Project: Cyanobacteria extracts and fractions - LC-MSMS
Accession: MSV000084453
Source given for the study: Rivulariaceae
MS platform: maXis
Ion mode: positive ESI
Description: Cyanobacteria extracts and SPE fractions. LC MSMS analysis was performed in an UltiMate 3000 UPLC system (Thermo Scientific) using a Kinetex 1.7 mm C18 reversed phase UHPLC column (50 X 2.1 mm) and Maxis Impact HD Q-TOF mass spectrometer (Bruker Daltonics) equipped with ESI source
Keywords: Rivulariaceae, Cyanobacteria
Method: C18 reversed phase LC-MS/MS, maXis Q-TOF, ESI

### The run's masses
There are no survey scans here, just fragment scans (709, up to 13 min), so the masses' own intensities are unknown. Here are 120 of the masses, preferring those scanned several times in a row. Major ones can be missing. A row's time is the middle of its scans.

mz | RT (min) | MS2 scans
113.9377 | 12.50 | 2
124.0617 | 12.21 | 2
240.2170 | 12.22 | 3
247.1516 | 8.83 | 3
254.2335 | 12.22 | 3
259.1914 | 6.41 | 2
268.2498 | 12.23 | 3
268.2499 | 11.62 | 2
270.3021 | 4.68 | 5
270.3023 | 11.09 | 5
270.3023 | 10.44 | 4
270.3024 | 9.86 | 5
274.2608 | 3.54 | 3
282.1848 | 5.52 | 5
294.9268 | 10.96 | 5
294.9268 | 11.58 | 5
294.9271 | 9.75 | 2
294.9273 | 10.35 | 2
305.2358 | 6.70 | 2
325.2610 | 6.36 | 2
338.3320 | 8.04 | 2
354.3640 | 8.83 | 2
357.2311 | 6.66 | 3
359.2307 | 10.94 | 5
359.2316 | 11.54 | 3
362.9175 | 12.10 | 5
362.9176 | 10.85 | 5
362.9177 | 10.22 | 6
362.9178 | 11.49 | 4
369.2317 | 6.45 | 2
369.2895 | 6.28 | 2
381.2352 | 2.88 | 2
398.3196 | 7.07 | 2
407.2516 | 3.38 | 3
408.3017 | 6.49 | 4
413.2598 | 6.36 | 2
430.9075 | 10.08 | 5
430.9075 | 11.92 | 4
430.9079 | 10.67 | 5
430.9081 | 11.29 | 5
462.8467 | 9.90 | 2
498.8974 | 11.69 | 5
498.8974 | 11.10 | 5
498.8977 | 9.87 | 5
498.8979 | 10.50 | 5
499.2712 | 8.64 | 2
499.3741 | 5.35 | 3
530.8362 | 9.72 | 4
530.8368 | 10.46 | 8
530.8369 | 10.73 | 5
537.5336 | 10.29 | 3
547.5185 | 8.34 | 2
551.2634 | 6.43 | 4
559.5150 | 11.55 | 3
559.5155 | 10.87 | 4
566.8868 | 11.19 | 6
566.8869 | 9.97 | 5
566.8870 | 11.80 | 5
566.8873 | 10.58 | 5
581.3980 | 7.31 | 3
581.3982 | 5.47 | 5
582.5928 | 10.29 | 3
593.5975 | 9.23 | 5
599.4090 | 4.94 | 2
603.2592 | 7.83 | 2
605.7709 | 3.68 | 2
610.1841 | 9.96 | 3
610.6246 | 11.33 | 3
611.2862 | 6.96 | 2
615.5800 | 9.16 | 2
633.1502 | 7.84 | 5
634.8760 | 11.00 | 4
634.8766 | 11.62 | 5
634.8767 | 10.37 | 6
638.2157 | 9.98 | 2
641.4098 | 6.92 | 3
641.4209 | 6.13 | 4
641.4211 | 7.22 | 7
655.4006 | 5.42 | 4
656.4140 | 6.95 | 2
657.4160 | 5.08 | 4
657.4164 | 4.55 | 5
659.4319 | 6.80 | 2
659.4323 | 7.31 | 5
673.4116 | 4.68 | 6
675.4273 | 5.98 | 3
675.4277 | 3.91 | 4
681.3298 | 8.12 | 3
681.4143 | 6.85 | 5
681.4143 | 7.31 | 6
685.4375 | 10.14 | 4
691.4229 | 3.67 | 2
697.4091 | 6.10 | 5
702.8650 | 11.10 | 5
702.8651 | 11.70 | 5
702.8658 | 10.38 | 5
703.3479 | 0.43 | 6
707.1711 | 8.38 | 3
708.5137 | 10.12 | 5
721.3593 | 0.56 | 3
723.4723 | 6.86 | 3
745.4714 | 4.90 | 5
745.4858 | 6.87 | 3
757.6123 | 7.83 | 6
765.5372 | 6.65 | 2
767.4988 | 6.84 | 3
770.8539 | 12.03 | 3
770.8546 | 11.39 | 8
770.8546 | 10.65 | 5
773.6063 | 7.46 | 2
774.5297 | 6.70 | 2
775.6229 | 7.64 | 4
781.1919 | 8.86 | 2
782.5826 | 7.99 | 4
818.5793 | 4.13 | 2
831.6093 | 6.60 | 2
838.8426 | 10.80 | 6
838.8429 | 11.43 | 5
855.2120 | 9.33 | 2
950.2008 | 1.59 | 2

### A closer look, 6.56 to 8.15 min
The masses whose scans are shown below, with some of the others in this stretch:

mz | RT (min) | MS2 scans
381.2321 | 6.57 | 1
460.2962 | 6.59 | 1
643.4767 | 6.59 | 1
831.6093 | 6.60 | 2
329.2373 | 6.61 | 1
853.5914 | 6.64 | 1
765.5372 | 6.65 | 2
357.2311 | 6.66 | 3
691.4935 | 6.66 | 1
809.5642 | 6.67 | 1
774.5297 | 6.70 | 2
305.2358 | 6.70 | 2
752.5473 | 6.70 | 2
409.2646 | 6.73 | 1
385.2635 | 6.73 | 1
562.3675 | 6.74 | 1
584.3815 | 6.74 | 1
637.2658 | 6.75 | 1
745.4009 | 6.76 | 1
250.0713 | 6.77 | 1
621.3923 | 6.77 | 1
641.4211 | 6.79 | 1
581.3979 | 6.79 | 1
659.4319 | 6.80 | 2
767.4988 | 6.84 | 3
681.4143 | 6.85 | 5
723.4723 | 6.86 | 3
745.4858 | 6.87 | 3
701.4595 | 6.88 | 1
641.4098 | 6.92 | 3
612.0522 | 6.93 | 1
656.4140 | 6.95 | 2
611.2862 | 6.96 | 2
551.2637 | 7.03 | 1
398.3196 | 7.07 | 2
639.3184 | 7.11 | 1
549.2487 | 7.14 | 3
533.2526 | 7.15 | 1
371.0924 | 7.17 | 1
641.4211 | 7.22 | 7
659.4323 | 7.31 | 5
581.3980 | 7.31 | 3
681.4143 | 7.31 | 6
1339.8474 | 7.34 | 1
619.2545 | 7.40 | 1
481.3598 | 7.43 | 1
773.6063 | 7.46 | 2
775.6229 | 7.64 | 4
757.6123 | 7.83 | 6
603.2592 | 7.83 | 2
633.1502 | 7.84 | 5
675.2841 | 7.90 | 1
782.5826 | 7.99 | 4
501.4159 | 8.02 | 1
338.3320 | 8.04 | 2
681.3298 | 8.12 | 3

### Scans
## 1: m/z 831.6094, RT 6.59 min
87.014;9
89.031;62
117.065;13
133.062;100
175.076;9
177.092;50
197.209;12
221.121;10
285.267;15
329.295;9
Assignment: Small ions: 117.065 C4H9N2O2+.

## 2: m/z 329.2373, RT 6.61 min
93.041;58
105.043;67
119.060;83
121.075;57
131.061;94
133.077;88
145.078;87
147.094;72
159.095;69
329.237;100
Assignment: Unassigned.

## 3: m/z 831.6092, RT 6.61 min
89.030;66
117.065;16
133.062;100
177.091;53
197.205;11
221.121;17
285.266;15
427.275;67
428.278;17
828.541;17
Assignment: Small ions: 117.065 C4H9N2O2+.

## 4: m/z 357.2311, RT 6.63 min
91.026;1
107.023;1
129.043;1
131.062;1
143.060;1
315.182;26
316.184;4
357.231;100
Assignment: Likely Rolofylline, CCCn1c(=O)c2nc(C34CC5CC(CC3C5)C4)[nH]c2n(CCC)c1=O (C20H28N4O2, [M+H]+). (p = 0.86).
Structure candidates for C20H28N4O2 [M+H]+, most likely first: Rolofylline, CCCn1c(=O)c2nc(C34CC5CC(CC3C5)C4)[nH]c2n(CCC)c1=O: 0.86; not listed: 0.14
Assigned peaks: 315.182 C17H23N4O2+ (C3H6 lost); 357.231 C20H29N4O2+ precursor

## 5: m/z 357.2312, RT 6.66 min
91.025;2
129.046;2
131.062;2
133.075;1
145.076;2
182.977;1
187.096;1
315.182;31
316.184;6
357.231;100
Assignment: Likely Rolofylline, CCCn1c(=O)c2nc(C34CC5CC(CC3C5)C4)[nH]c2n(CCC)c1=O (C20H28N4O2, [M+H]+). (p = 0.81).
Structure candidates for C20H28N4O2 [M+H]+, most likely first: Rolofylline, CCCn1c(=O)c2nc(C34CC5CC(CC3C5)C4)[nH]c2n(CCC)c1=O: 0.81; not listed: 0.19
Assigned peaks: 129.046 C8H5N2+; 133.075 C8H9N2+; 145.076 C9H9N2+; 187.096 C10H11N4+ (C10H18O2 lost); 315.182 C17H23N4O2+ (C3H6 lost); 357.231 C20H29N4O2+ precursor

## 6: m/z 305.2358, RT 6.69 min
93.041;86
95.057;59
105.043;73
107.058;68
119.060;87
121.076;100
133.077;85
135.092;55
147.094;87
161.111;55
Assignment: Unassigned.

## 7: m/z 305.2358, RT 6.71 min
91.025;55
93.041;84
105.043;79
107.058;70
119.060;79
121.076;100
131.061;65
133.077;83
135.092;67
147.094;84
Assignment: Not annotated.

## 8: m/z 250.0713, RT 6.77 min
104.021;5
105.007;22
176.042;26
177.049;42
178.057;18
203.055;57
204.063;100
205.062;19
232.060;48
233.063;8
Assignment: Mass differences fit H2O to 232.060, CH2O2 to 204.063.

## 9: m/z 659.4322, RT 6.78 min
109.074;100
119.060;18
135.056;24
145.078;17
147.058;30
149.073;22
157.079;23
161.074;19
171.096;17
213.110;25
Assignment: Best ion formula, uncertain: C42H59O6+. Another ion of the same compound would help confirm this. Some main peaks are unassigned, so the spectrum may be mixed.

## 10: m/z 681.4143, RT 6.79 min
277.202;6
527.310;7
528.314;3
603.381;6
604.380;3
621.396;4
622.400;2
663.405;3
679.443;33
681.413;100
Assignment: Composition C42H58NaO6+; not identified further. This scan alone may not settle the call.

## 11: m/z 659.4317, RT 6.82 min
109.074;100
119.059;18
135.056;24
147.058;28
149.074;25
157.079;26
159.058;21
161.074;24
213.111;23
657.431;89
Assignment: Best ion formula, uncertain: C42H59O6+. Another ion of the same compound would help confirm this. Some main peaks are unassigned, so the spectrum may be mixed.

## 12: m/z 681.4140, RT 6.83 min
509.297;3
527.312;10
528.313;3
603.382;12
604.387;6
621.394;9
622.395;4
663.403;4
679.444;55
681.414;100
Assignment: Composition C42H58NaO6+; not identified further. This scan alone may not settle the call.

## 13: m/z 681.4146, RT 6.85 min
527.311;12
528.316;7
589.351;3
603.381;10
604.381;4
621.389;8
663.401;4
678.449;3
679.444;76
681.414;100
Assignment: Composition C42H58NaO6+; not identified further. This scan alone may not settle the call.

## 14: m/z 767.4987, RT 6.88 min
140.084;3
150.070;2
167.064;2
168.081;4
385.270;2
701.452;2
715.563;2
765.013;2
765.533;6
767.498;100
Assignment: No annotation.

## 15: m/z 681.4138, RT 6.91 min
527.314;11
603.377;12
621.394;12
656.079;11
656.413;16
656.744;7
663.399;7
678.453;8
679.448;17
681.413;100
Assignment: Composition C42H58NaO6+; not identified further. This scan alone may not settle the call.

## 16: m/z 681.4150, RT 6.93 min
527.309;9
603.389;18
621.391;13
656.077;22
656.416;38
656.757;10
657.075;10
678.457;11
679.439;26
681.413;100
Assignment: Best ion formula, uncertain: C42H58NaO6+. This scan alone may not settle the call.

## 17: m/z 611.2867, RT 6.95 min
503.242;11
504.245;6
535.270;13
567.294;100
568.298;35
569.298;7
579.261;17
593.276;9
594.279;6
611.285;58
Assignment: Likely formula C35H38N4O6 ([M+H]+, ion C35H39N4O6+). (p = 0.87).
Structure candidates for C35H38N4O6 [M+H]+, most likely first: CCC1c2cc3[nH]c4c(c3C)C(=O)C(C(=O)O)c4c3nc(cc4[nH]c(cc(n2)C1C)c(C(C)=O)c4C)C(C)C3CCC(=O)OC: 0.23; not listed: 0.77
Assigned peaks: 504.245 C29H34N3O5+ (C6H5NO lost); 535.270 C33H35N4O3+ (C2H4O3 lost); 567.294 C34H39N4O4+ (CO2 lost); 579.261 C34H35N4O5+ (CH4O lost); 593.276 C35H37N4O5+ (H2O lost); 611.285 C35H39N4O6+ precursor

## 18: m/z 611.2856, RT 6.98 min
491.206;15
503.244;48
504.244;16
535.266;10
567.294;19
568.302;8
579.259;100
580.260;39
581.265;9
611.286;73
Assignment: Likely formula C35H38N4O6 ([M+H]+, ion C35H39N4O6+). (p = 0.80).
Assigned peaks: 491.206 C30H27N4O3+ (C5H12O3 lost); 504.244 C29H34N3O5+ (C6H5NO lost); 567.294 C34H39N4O4+ (CO2 lost); 579.259 C34H35N4O5+ (CH4O lost)

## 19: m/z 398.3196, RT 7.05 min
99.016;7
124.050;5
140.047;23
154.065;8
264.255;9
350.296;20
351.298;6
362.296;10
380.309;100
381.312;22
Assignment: Ranked ion formulas (unconfirmed): C25H40N3O+, score 0.73. If right, neutral C25H39N3O, [M+H]+. Under C25H40N3O+: fragment formulas: 380.309 C25H38N3+, 154.065 C11H8N+, 124.050 C5H6N3O+.

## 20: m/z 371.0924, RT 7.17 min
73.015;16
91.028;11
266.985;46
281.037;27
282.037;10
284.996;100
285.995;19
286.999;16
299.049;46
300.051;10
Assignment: Likely iron adduct ion: FeC14H23N2O6+. This scan alone may not settle the call. (p = 0.70)

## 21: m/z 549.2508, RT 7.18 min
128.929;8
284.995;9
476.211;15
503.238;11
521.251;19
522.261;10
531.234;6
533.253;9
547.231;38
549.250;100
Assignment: Best ion formula, uncertain: C30H38NaO8+.

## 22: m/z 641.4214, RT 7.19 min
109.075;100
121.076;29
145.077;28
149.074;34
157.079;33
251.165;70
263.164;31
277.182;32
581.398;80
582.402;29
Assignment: Mass differences fit C2H4O2 to 581.398.

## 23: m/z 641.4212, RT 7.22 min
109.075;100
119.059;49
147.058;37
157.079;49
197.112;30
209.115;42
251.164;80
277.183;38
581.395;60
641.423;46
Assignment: Mass differences fit C2H4O2 to 581.395.

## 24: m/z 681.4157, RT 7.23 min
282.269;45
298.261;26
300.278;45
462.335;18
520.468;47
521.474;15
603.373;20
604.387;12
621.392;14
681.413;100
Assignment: Composition C42H58NaO6+; not identified further. This scan alone may not settle the call.

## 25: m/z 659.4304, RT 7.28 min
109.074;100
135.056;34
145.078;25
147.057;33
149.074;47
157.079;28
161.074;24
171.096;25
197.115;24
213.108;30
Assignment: Best ion formula, uncertain: C42H59O6+. Another ion of the same compound would help confirm this. Some main peaks are unassigned, so the spectrum may be mixed.

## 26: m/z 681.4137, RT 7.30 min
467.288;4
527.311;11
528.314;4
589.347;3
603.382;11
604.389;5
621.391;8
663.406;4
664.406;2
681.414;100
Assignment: Tentatively Fucoxanthin, CC(=O)OC1CC(C)(C)C(=C=CC(C)=CC=CC(C)=CC=CC=C(C)C=CC=C(C)C(=O)CC23OC2(C)CC(O)CC3(C)C)C(C)(O)C1 (C42H58O6, [M+Na]+). (p = 0.50).
Structure candidates for C42H58O6 [M+Na]+, most likely first: Fucoxanthin, CC(=O)OC1CC(C)(C)C(=C=CC(C)=CC=CC(C)=CC=CC=C(C)C=CC=C(C)C(=O)CC23OC2(C)CC(O)CC3(C)C)C(C)(O)C1: 0.50; CC(=O)OC1CC(C)(C)C2(C=CC(C)=CC=CC(C)=CC=CC=C(C)C=CC=C(C)C(=O)CC34OC3(C)CC(O)CC4(C)C)OC2(C)C1: 0.03; not listed: 0.47
Assigned peaks: 467.288 C31H40NaO2+; 621.391 C40H54NaO4+ (C2H4O2 lost); 663.406 C42H56NaO5+ (H2O lost); 681.414 C42H58NaO6+ precursor

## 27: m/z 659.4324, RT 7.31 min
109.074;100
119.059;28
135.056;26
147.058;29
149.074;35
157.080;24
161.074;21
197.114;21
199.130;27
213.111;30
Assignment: Appears at about the same time as scan 26, and together they fit one molecule, C42H58O6, as [M+Na]+ there and [M+H]+ here. The ion is then C42H59O6+.

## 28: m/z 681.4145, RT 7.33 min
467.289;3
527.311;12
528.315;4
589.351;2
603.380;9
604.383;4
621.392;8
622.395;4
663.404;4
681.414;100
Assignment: Tentatively Fucoxanthin, CC(=O)OC1CC(C)(C)C(=C=CC(C)=CC=CC(C)=CC=CC=C(C)C=CC=C(C)C(=O)CC23OC2(C)CC(O)CC3(C)C)C(C)(O)C1 (C42H58O6, [M+Na]+). (p = 0.51).
Structure candidates for C42H58O6 [M+Na]+, most likely first: Fucoxanthin, CC(=O)OC1CC(C)(C)C(=C=CC(C)=CC=CC(C)=CC=CC=C(C)C=CC=C(C)C(=O)CC23OC2(C)CC(O)CC3(C)C)C(C)(O)C1: 0.51; CC(=O)OC1CC(C)(C)C2(C=CC(C)=CC=CC(C)=CC=CC=C(C)C=CC=C(C)C(=O)CC34OC3(C)CC(O)CC4(C)C)OC2(C)C1: 0.03; not listed: 0.46
Assigned peaks: 467.289 C31H40NaO2+; 663.404 C42H56NaO5+ (H2O lost); 681.414 C42H58NaO6+ precursor

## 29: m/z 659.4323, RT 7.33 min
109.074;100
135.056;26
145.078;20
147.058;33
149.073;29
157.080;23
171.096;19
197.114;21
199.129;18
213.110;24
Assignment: Elutes with scan 26, and together they fit one molecule, C42H58O6, as [M+Na]+ there and [M+H]+ here. That would make the ion C42H59O6+.

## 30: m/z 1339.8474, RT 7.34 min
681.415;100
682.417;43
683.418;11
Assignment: Comes out with scan 26, and together they fit one molecule, C42H58O6, as [M+Na]+ there and [2M+Na]+ here. So this ion is probably C84H116NaO12+.

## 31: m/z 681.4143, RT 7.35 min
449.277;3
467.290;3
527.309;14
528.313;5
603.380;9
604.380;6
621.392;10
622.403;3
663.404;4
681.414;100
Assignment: Tentatively Fucoxanthin, CC(=O)OC1CC(C)(C)C(=C=CC(C)=CC=CC(C)=CC=CC=C(C)C=CC=C(C)C(=O)CC23OC2(C)CC(O)CC3(C)C)C(C)(O)C1 (C42H58O6, [M+Na]+). (p = 0.50). Class: Prenol lipids.
Structure candidates for C42H58O6 [M+Na]+, most likely first: Fucoxanthin, CC(=O)OC1CC(C)(C)C(=C=CC(C)=CC=CC(C)=CC=CC=C(C)C=CC=C(C)C(=O)CC23OC2(C)CC(O)CC3(C)C)C(C)(O)C1: 0.50; CC(=O)OC1CC(C)(C)C2(C=CC(C)=CC=CC(C)=CC=CC=C(C)C=CC=C(C)C(=O)CC34OC3(C)CC(O)CC4(C)C)OC2(C)C1: 0.03; not listed: 0.47
Assigned peaks: 527.309 C33H44NaO4+ (C9H14O2 lost); 663.404 C42H56NaO5+ (H2O lost); 681.414 C42H58NaO6+ precursor

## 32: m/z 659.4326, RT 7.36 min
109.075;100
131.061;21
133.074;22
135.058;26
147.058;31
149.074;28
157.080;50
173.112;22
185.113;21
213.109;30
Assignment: Comes out with scan 26, and together they fit one molecule, C42H58O6, as [M+Na]+ there and [M+H]+ here. So this ion is probably C42H59O6+.

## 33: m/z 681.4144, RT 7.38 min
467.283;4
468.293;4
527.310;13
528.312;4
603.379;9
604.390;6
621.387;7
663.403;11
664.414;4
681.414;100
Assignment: Likely Fucoxanthin, CC(=O)OC1CC(C)(C)C(=C=CC(C)=CC=CC(C)=CC=CC=C(C)C=CC=C(C)C(=O)CC23OC2(C)CC(O)CC3(C)C)C(C)(O)C1 or a close isomer (C42H58O6, [M+Na]+). (p = 0.81).
Structure candidates for C42H58O6 [M+Na]+, most likely first: Fucoxanthin, CC(=O)OC1CC(C)(C)C(=C=CC(C)=CC=CC(C)=CC=CC=C(C)C=CC=C(C)C(=O)CC23OC2(C)CC(O)CC3(C)C)C(C)(O)C1: 0.48; CC(=O)OC1CC(C)(C)C2(C=CC(C)=CC=CC(C)=CC=CC=C(C)C=CC=C(C)C(=O)CC34OC3(C)CC(O)CC4(C)C)OC2(C)C1: 0.03; not listed: 0.49
Assigned peaks: 527.310 C33H44NaO4+ (C9H14O2 lost); 621.387 C40H54NaO4+ (C2H4O2 lost); 663.403 C42H56NaO5+ (H2O lost)

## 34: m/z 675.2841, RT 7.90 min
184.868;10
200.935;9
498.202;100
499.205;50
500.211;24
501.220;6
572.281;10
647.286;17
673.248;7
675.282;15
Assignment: Best ion formula, uncertain: C37H40N4NaO7+. Another ion of the same compound would help confirm this. (p = 0.71).
Assigned peaks: 572.281 C36H39NNaO4+ (CHN3O3 lost); 647.286 C36H40N4NaO6+ (CO lost); 675.282 C37H40N4NaO7+ precursor

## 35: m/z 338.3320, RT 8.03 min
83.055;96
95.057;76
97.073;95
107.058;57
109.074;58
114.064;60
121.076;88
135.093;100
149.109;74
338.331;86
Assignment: Small ions: 121.076 C7H9N2+.

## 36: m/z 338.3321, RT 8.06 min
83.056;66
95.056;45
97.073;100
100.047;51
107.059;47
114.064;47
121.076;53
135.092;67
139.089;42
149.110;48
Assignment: Unassigned.

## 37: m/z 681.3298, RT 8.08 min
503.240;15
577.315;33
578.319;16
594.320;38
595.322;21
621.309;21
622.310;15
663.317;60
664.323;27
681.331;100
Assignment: Ranked ion formulas (unconfirmed): C31H54O14P+, score 0.44. Mass differences fit C3H2O3 to 595.322.

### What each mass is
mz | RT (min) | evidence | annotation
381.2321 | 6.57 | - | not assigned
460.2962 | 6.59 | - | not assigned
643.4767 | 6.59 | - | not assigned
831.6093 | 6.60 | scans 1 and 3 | not assigned
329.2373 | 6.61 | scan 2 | not assigned
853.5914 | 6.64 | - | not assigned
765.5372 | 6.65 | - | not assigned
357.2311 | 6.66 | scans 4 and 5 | likely Rolofylline, C20H28N4O2 [M+H]+
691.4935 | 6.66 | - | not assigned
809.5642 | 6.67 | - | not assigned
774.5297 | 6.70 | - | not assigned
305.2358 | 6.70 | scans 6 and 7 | not assigned
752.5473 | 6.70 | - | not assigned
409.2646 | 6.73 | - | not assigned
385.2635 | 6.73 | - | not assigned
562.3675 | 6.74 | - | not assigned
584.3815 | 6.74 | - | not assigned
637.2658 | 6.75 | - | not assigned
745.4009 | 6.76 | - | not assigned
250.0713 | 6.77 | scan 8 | not assigned
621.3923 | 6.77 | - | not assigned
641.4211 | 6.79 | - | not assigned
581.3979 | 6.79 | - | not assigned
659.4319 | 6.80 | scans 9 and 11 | tentatively C42H59O6+ (the spectrum may be mixed)
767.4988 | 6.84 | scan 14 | not assigned
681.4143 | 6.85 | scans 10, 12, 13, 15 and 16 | probably C42H58NaO6+
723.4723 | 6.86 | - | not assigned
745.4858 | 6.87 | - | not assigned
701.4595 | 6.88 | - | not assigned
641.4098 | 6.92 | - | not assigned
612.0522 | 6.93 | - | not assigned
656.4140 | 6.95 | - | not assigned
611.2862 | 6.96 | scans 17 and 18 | probably C35H38N4O6 [M+H]+
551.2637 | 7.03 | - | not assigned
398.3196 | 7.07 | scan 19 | not assigned
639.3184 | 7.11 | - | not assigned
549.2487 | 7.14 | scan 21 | tentatively C30H38NaO8+
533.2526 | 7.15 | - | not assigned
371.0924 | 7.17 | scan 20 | probably an iron adduct ion
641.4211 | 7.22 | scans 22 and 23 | not assigned
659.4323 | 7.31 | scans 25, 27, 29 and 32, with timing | probably [M+H]+ of the molecule that gives 681.4143 (likely Fucoxanthin or an isomer)
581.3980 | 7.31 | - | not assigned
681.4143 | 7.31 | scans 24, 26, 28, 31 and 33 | likely Fucoxanthin or an isomer, C42H58O6 [M+Na]+
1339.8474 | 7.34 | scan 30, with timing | probably [2M+Na]+ of the molecule that gives 681.4143 (likely Fucoxanthin or an isomer)
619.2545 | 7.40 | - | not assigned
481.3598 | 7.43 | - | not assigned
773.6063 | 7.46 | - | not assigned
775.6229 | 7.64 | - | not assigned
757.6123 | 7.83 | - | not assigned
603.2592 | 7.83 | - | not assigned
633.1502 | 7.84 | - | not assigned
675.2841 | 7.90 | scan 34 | tentatively C37H40N4NaO7+
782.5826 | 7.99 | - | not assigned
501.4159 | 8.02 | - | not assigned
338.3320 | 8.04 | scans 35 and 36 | not assigned
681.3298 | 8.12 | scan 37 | not assigned

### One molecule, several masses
- At 7.31 min, 3 masses probably come from one molecule, likely Fucoxanthin or an isomer (C42H58O6): 681.4143 [M+Na]+, 659.4323 [M+H]+ and 1339.8474 [2M+Na]+.